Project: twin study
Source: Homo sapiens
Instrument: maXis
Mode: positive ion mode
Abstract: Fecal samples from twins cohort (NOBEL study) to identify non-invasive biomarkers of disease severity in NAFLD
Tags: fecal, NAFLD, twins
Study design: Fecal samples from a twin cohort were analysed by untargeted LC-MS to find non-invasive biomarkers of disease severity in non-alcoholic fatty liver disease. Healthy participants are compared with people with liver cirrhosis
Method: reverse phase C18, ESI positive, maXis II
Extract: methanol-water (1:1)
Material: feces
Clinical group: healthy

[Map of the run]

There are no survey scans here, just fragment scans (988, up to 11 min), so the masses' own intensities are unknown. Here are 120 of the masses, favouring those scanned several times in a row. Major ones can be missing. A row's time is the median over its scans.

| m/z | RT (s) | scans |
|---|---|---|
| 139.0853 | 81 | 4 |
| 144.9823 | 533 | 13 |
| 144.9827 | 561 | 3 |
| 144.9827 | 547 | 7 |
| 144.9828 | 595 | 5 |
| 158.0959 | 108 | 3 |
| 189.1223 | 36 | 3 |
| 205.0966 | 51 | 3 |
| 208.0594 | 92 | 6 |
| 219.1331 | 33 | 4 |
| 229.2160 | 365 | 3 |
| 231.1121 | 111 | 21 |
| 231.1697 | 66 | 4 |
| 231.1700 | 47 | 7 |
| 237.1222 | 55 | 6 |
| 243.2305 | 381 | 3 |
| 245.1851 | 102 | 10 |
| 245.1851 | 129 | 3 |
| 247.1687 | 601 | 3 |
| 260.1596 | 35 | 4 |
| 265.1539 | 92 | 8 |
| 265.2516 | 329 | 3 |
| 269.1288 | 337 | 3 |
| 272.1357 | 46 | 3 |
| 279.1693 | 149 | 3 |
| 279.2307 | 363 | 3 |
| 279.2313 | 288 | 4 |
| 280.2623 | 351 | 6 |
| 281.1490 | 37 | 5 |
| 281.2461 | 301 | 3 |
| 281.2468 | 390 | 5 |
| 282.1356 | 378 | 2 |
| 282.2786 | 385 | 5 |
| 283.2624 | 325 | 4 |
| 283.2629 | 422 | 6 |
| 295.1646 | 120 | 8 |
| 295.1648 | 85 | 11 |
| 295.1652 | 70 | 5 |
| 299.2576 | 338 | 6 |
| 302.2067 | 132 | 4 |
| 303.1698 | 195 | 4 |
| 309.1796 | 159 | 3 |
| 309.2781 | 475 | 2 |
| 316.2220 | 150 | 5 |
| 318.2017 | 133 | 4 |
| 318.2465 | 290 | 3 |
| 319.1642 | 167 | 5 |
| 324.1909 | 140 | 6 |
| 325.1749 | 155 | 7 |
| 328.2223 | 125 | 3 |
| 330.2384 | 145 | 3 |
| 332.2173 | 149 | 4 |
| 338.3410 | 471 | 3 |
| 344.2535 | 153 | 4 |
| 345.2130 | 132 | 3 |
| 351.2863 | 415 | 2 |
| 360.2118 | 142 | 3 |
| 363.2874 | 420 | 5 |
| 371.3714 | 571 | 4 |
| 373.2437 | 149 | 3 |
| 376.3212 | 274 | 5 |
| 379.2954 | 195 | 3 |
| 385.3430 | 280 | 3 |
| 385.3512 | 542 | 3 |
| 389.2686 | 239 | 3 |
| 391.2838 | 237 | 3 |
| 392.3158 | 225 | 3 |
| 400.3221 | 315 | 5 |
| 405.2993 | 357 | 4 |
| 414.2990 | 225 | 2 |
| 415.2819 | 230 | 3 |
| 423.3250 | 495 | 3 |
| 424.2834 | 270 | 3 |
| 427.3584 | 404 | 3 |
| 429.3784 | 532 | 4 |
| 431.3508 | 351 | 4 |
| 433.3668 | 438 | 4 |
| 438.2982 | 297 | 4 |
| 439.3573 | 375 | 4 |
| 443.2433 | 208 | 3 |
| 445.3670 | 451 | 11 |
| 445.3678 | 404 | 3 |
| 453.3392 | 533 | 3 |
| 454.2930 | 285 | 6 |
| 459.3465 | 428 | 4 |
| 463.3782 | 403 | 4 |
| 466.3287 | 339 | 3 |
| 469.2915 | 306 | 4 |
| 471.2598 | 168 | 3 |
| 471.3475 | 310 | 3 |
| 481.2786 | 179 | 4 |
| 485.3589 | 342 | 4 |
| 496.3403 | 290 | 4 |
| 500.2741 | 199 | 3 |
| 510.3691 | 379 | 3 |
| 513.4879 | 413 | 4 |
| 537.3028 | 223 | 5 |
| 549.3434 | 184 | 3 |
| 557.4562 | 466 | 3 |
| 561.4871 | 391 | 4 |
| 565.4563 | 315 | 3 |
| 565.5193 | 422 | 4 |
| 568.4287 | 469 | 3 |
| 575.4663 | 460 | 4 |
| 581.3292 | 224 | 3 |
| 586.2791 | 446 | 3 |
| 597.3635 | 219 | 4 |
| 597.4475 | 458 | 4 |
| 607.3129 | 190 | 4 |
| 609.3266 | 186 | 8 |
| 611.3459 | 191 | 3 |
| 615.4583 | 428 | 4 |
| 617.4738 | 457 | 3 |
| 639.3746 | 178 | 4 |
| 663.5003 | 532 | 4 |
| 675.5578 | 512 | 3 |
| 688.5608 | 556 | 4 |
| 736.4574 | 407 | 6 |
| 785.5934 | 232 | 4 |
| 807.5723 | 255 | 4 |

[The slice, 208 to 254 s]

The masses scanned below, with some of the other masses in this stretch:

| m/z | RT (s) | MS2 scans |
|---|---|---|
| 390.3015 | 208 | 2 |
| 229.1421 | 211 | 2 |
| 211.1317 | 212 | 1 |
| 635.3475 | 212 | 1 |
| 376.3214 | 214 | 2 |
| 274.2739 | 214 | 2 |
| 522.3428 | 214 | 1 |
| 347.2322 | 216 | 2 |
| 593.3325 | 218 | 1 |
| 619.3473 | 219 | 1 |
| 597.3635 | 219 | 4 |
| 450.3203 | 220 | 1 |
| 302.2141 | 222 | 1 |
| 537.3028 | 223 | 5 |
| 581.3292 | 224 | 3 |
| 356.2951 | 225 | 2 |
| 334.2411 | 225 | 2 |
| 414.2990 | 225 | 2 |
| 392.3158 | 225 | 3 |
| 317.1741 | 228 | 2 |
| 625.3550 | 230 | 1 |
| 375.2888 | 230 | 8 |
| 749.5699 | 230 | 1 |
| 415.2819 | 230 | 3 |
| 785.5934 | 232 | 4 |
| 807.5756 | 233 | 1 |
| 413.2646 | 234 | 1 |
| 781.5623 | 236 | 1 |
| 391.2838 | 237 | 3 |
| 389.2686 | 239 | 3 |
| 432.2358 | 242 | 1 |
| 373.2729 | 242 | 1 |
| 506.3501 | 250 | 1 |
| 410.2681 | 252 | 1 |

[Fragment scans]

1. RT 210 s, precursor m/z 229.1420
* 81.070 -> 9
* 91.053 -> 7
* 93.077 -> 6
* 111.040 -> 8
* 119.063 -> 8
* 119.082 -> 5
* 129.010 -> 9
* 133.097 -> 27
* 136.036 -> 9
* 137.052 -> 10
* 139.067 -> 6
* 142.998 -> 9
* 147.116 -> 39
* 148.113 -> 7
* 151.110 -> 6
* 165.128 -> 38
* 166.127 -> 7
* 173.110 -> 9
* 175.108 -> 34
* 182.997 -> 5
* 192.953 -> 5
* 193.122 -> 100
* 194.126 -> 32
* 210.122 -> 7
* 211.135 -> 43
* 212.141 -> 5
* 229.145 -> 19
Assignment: Composition C12H21O4+; not identified further. A better scan would help confirm this.

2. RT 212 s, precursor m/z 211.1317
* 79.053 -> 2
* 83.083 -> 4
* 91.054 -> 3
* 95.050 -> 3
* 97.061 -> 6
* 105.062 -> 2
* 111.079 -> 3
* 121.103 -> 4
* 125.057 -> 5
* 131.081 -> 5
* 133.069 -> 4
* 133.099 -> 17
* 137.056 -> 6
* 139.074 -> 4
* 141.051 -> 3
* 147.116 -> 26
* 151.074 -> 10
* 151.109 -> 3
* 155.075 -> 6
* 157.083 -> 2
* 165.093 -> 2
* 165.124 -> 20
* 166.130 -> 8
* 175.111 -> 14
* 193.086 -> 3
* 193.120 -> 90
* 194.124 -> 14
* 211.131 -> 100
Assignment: Composition C12H19O3+; not identified further. Confidence 1.00.
Peak formulas, by exact mass: 139.074 = C8H11O2+ (C4H8O lost) | 147.116 = C11H15+ (CH2O2 + H2O lost) | 151.074 = C9H11O2+ (C3H8O lost) | 175.111 = C12H15O+ (2 H2O lost) | 193.120 = C12H17O2+ (H2O lost) | 211.131 = C12H19O3+ precursor
Structure candidates for C12H18O3 [M+H]+, most likely first: Jasmonic acid, CCC=CCC1C(=O)CCC1CC(=O)O 0.10 | something else 0.90

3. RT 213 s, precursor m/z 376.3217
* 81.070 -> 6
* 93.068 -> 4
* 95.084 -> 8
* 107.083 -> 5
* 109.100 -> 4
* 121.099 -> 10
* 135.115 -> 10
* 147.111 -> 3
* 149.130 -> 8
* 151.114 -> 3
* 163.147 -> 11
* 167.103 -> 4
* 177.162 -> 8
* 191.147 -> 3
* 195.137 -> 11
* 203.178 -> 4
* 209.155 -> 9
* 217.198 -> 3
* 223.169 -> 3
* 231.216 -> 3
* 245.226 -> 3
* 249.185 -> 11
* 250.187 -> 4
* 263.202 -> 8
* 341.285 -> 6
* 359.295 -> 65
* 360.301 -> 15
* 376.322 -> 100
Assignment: Candidate ion formulas, none certain: C24H42NO2+, score 0.65. Top candidate: [M+H]+ of C24H41NO2. Assuming C24H42NO2+: assigned ions: 359.295 C24H39O2+, 249.185 C16H25O2+, 245.226 C18H29+, 223.169 C14H23O2+, 203.178 C15H23+, 195.137 C12H19O2+, 177.162 C13H21+, 163.147 C12H19+, 149.130 C11H17+, 135.115 C10H15+, 121.099 C9H13+, 109.100 C8H13+, 95.084 C7H11+, 81.070 C6H9+. Precursor loses NH3 to 359.295.

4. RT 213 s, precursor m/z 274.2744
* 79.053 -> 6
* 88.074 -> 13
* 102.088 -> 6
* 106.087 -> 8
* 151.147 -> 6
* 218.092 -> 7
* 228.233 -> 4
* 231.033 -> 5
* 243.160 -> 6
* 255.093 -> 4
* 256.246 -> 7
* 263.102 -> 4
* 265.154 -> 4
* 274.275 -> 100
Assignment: Ion formula probably C16H36NO2+.

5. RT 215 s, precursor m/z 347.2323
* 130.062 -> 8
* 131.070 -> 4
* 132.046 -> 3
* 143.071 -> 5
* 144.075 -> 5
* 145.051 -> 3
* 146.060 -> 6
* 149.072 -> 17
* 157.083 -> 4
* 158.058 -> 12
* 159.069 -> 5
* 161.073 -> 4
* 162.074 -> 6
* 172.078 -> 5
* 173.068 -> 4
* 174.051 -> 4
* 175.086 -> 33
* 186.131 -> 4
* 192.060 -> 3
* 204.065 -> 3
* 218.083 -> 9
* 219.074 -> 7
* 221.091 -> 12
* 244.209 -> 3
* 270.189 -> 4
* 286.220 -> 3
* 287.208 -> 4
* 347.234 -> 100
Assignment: C20H31N2O3+; most likely C20H30N2O3 as [M+H]+. No structure assigned. A better scan would help confirm this. Confidence 0.73.
Peak formulas, by exact mass: 131.070 = C6H11O3+ | 146.060 = C9H8NO+ | 158.058 = C10H8NO+ | 175.086 = C10H11N2O+ | 204.065 = C11H10NO3+ | 219.074 = C11H11N2O3+ | 221.091 = C11H13N2O3+ | 287.208 = C18H27N2O+ (C2H4O2 lost) | 347.234 = C20H31N2O3+ precursor

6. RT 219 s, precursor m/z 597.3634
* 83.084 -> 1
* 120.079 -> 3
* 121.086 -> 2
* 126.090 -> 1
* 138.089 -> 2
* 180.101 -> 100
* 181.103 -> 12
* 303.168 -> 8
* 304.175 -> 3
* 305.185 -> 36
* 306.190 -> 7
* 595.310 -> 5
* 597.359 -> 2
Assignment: [M+H]+ of C33H48N4O6, probably Stercobilinogen, CCC1C(=O)NC(Cc2[nH]c(Cc3[nH]c(CC4NC(=O)C(C)C4CC)c(C)c3CCC(=O)O)c(CCC(=O)O)c2C)C1C. Confidence 0.72. Likely class: Tetrapyrroles and derivatives.
Peak formulas, by exact mass: 180.101 = C10H14NO2+ | 303.168 = C17H23N2O3+ | 305.185 = C17H25N2O3+ | 597.359 = C33H49N4O6+ precursor
Structure candidates for C33H48N4O6 [M+H]+, most likely first: Stercobilinogen, CCC1C(=O)NC(Cc2[nH]c(Cc3[nH]c(CC4NC(=O)C(C)C4CC)c(C)c3CCC(=O)O)c(CCC(=O)O)c2C)C1C 0.72 | something else 0.28

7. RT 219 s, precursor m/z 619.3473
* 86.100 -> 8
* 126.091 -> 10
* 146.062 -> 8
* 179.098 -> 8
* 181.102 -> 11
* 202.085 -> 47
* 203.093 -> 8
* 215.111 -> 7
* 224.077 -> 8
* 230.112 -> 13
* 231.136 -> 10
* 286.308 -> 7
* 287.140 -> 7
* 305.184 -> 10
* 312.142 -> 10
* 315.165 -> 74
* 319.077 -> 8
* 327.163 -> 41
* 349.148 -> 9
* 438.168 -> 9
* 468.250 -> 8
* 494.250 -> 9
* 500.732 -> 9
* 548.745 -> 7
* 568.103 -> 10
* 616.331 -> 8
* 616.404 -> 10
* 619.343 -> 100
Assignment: Elutes with scan 6, and together they fit one molecule, C33H48N4O6, as [M+H]+ there and [M+Na]+ here. [M+Na]+ of C33H48N4O6, probably Stercobilinogen, CCC1C(=O)NC(Cc2[nH]c(Cc3[nH]c(CC4NC(=O)C(C)C4CC)c(C)c3CCC(=O)O)c(CCC(=O)O)c2C)C1C. A better scan would help confirm this. Confidence 0.71.
Peak formulas, by exact mass: 126.091 = C7H12NO+ | 202.085 = C12H12NO2+ | 224.077 = C11H11N3NaO+ | 231.136 = C15H19O2+ | 286.308 = C18H40NO+ | 319.077 = C15H12N4NaO3+ | 619.343 = C33H48N4NaO6+ precursor
Structure candidates for C33H48N4O6 [M+Na]+, most likely first: Stercobilinogen, CCC1C(=O)NC(Cc2[nH]c(Cc3[nH]c(CC4NC(=O)C(C)C4CC)c(C)c3CCC(=O)O)c(CCC(=O)O)c2C)C1C 0.71 | something else 0.29

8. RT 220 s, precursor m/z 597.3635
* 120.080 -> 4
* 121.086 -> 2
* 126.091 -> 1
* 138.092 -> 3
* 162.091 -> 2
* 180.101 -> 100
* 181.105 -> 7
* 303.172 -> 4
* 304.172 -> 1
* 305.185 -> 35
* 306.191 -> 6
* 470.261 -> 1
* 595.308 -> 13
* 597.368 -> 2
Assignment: [M+H]+ of C33H48N4O6, probably Stercobilinogen, CCC1C(=O)NC(Cc2[nH]c(Cc3[nH]c(CC4NC(=O)C(C)C4CC)c(C)c3CCC(=O)O)c(CCC(=O)O)c2C)C1C. Confidence 0.71. Likely class: Tetrapyrroles and derivatives.
Peak formulas, by exact mass: 180.101 = C10H14NO2+ | 305.185 = C17H25N2O3+
Structure candidates for C33H48N4O6 [M+H]+, most likely first: Stercobilinogen, CCC1C(=O)NC(Cc2[nH]c(Cc3[nH]c(CC4NC(=O)C(C)C4CC)c(C)c3CCC(=O)O)c(CCC(=O)O)c2C)C1C 0.71 | something else 0.29

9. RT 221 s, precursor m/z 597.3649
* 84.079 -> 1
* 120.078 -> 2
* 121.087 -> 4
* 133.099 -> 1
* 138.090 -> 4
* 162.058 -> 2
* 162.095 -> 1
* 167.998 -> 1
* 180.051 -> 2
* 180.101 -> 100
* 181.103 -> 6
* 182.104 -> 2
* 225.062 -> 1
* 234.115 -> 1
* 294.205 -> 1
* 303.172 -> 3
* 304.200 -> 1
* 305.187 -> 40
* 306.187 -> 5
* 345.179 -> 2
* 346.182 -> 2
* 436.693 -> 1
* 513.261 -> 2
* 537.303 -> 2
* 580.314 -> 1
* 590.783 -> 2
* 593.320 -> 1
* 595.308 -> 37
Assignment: [M+H]+ of C33H48N4O6; best candidate, uncertain: Stercobilinogen, CCC1C(=O)NC(Cc2[nH]c(Cc3[nH]c(CC4NC(=O)C(C)C4CC)c(C)c3CCC(=O)O)c(CCC(=O)O)c2C)C1C. Confidence 0.69. Likely class: Tetrapyrroles and derivatives.
Peak formulas, by exact mass: 180.101 = C10H14NO2+ | 305.187 = C22H25O+
Structure candidates for C33H48N4O6 [M+H]+, most likely first: Stercobilinogen, CCC1C(=O)NC(Cc2[nH]c(Cc3[nH]c(CC4NC(=O)C(C)C4CC)c(C)c3CCC(=O)O)c(CCC(=O)O)c2C)C1C 0.69 | something else 0.31

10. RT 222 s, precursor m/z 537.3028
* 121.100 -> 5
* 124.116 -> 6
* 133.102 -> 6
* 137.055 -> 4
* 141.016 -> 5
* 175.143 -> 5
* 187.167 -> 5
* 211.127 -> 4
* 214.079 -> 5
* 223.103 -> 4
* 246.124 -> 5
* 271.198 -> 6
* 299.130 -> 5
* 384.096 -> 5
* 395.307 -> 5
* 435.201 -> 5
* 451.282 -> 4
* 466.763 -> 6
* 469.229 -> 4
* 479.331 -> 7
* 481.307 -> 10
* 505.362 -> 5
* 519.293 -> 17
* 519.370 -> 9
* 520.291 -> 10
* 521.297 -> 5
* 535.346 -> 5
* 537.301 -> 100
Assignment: Precursor loses H2O to 519.293. Fragments with one fitting formula: 121.100 C9H13+.

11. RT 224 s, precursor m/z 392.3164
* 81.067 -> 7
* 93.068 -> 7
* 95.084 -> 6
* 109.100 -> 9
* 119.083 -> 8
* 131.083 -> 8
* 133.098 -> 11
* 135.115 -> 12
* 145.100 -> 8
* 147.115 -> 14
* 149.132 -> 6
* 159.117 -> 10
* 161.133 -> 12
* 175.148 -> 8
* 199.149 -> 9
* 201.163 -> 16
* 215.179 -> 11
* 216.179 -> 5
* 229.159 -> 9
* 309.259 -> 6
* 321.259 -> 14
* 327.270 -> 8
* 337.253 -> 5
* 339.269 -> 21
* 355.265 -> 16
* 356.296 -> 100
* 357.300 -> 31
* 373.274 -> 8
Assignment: Composition C24H42NO3+; not identified further. A better scan would help confirm this.

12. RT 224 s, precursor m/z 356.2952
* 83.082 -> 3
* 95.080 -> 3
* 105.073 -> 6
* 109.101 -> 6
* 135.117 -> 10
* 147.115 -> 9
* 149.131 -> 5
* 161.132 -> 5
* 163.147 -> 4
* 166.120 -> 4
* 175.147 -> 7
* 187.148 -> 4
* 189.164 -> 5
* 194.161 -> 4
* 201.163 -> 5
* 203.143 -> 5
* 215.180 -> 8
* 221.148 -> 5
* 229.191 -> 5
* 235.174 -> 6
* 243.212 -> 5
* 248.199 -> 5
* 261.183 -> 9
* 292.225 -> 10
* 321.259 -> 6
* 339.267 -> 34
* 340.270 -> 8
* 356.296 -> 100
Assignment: Candidate ion formulas, none certain: C24H38NO+, score 0.58. Top candidate: [M+H]+ of C24H37NO. Assuming C24H38NO+: assigned ions: 339.267 C24H35O+, 248.199 C16H26NO+, 215.180 C16H23+, 203.143 C14H19O+, 201.163 C15H21+, 187.148 C14H19+, 175.147 C13H19+, 163.147 C12H19+, 161.132 C12H17+, 149.131 C11H17+, 147.115 C11H15+, 109.101 C8H13+. Precursor loses NH3 to 339.267, H2O + NH3 to 321.259.

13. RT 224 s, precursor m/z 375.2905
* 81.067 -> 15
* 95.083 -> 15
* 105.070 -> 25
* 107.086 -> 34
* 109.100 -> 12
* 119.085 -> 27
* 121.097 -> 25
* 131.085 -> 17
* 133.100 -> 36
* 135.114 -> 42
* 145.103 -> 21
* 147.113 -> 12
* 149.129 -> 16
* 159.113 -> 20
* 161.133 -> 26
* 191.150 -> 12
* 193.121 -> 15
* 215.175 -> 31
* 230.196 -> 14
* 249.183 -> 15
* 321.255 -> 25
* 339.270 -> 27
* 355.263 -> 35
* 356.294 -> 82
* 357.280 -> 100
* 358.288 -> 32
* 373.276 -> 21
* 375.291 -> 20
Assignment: Ion formula probably C24H39O3+.

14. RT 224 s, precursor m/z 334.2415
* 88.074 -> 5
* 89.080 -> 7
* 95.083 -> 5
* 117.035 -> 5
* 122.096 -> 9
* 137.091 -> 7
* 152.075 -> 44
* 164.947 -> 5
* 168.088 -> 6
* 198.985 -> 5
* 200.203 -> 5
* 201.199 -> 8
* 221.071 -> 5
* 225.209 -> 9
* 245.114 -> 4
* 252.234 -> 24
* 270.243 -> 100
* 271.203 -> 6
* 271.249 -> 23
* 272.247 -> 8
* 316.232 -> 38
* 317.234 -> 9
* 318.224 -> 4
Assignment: Precursor loses H2O to 316.232. Fragments with one fitting formula: 122.096 C8H12N+, 88.074 C4H10NO+.

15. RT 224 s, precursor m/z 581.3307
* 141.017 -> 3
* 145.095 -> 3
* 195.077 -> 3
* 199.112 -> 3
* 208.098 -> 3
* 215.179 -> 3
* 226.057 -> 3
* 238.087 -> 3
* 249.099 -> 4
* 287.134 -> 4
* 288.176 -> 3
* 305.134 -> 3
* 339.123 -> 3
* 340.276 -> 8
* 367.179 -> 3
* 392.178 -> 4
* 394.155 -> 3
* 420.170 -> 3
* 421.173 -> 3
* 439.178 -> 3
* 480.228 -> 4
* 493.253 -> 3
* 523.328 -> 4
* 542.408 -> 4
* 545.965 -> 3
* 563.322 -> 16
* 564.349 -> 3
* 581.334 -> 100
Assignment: Precursor loses H2O to 563.322. Fragments with one fitting formula: 145.095 C6H13N2O2+.

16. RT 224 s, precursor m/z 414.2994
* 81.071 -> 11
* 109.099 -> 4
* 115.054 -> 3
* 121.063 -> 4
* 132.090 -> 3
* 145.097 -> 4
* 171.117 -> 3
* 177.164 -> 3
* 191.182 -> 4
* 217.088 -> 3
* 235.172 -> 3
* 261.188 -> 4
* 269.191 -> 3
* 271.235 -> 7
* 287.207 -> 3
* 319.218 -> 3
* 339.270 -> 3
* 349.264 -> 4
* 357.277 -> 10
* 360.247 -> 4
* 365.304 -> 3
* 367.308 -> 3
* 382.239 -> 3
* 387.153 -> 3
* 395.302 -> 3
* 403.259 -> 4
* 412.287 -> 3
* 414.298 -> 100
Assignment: Fragments with one fitting formula: 115.054 C9H7+, 81.071 C6H9+.

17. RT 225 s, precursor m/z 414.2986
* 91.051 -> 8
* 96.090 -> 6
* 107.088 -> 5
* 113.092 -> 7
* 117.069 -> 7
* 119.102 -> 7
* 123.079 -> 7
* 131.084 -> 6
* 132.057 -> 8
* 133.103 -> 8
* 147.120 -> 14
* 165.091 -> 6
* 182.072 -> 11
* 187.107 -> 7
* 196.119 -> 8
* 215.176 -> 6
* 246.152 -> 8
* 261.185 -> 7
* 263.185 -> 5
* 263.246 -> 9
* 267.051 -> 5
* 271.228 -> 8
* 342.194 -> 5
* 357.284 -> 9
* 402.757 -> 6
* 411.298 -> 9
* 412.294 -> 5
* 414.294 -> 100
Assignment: Ion formula probably C24H41NNaO3+. This ion alone may not settle the call.

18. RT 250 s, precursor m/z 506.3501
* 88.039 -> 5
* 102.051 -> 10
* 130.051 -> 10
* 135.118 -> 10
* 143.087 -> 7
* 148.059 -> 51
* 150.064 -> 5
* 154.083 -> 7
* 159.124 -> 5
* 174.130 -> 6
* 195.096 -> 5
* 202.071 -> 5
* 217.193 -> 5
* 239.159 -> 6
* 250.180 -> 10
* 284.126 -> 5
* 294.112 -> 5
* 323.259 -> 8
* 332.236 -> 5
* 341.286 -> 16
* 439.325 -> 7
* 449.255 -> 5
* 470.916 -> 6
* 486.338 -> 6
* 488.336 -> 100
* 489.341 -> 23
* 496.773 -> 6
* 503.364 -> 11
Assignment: [M+H]+ of C29H47NO6; best candidate, uncertain: glutamylolithocholic acid, CC(CCC(=O)NC(CCC(=O)O)C(=O)O)C1CCC2C3CCC4CC(O)CCC4(C)C3CCC12C. Confidence 0.59. Likely class: Steroids and steroid derivatives. A better scan would help confirm this.
Peak formulas, by exact mass: 88.039 = C3H6NO2+ | 148.059 = C5H10NO4+ | 202.071 = C8H12NO5+ | 217.193 = C16H25+ | 250.180 = C15H24NO2+ | 488.336 = C29H46NO5+ (H2O lost)
Structure candidates for C29H47NO6 [M+H]+, most likely first: glutamylolithocholic acid, CC(CCC(=O)NC(CCC(=O)O)C(=O)O)C1CCC2C3CCC4CC(O)CCC4(C)C3CCC12C 0.59 | something else 0.41

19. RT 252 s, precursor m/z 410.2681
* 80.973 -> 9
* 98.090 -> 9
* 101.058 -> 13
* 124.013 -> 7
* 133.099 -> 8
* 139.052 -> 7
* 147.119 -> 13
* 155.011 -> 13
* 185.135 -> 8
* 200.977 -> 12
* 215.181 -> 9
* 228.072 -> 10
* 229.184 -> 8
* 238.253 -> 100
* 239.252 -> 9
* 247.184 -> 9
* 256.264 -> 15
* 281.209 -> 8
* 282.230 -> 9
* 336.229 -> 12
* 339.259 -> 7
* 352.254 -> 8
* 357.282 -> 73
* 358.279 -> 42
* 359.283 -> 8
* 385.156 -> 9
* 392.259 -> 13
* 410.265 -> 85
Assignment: Ion formula probably C19H41NO6P+. A better scan would help confirm this.

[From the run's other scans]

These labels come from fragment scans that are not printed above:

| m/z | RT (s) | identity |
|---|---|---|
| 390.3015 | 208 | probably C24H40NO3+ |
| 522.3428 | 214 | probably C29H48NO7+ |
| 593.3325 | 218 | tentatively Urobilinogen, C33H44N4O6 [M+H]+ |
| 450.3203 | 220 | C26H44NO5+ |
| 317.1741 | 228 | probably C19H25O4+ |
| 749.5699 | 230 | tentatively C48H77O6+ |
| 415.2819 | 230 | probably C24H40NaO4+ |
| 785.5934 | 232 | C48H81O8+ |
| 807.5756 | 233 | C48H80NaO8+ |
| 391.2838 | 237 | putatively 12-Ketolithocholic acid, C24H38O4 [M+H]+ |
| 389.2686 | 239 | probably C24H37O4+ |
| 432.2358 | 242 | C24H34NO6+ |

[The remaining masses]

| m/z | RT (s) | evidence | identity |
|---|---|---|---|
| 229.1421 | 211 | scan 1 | probably C12H21O4+ |
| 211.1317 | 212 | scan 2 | C12H19O3+ |
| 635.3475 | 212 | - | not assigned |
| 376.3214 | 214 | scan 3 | not assigned |
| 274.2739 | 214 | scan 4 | tentatively C16H36NO2+ |
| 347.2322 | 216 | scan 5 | probably C20H30N2O3 [M+H]+ |
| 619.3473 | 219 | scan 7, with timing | probably [M+Na]+ of the molecule that gives 597.3635 (likely Stercobilinogen) |
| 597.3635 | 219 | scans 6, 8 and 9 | likely Stercobilinogen, C33H48N4O6 [M+H]+ |
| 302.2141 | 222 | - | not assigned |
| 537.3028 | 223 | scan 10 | not assigned |
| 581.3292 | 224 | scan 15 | not assigned |
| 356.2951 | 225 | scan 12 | not assigned |
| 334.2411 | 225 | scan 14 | not assigned |
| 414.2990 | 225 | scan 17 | tentatively C24H41NNaO3+ |
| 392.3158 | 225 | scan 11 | probably C24H42NO3+ |
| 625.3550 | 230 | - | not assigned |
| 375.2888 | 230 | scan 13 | tentatively C24H39O3+ |
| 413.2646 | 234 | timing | probably [M+Na]+ of the molecule that gives 391.2838 (putatively 12-Ketolithocholic acid) |
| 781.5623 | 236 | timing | probably [2M+H]+ of the molecule that gives 391.2838 (putatively 12-Ketolithocholic acid) |
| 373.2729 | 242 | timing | probably [M+H-H2O]+ of the molecule that gives 391.2838 (putatively 12-Ketolithocholic acid) |
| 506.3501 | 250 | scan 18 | tentatively glutamylolithocholic acid, C29H47NO6 [M+H]+ |
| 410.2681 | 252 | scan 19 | tentatively C19H41NO6P+ |

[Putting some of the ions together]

- At 219 s, 2 masses probably come from one molecule, likely Stercobilinogen (C33H48N4O6): 597.3635 [M+H]+ and 619.3473 [M+Na]+.
- At 237 s, 4 masses probably come from one molecule, putatively 12-Ketolithocholic acid (C24H38O4): 391.2838 [M+H]+, 413.2646 [M+Na]+, 373.2729 [M+H-H2O]+ and 781.5623 [2M+H]+.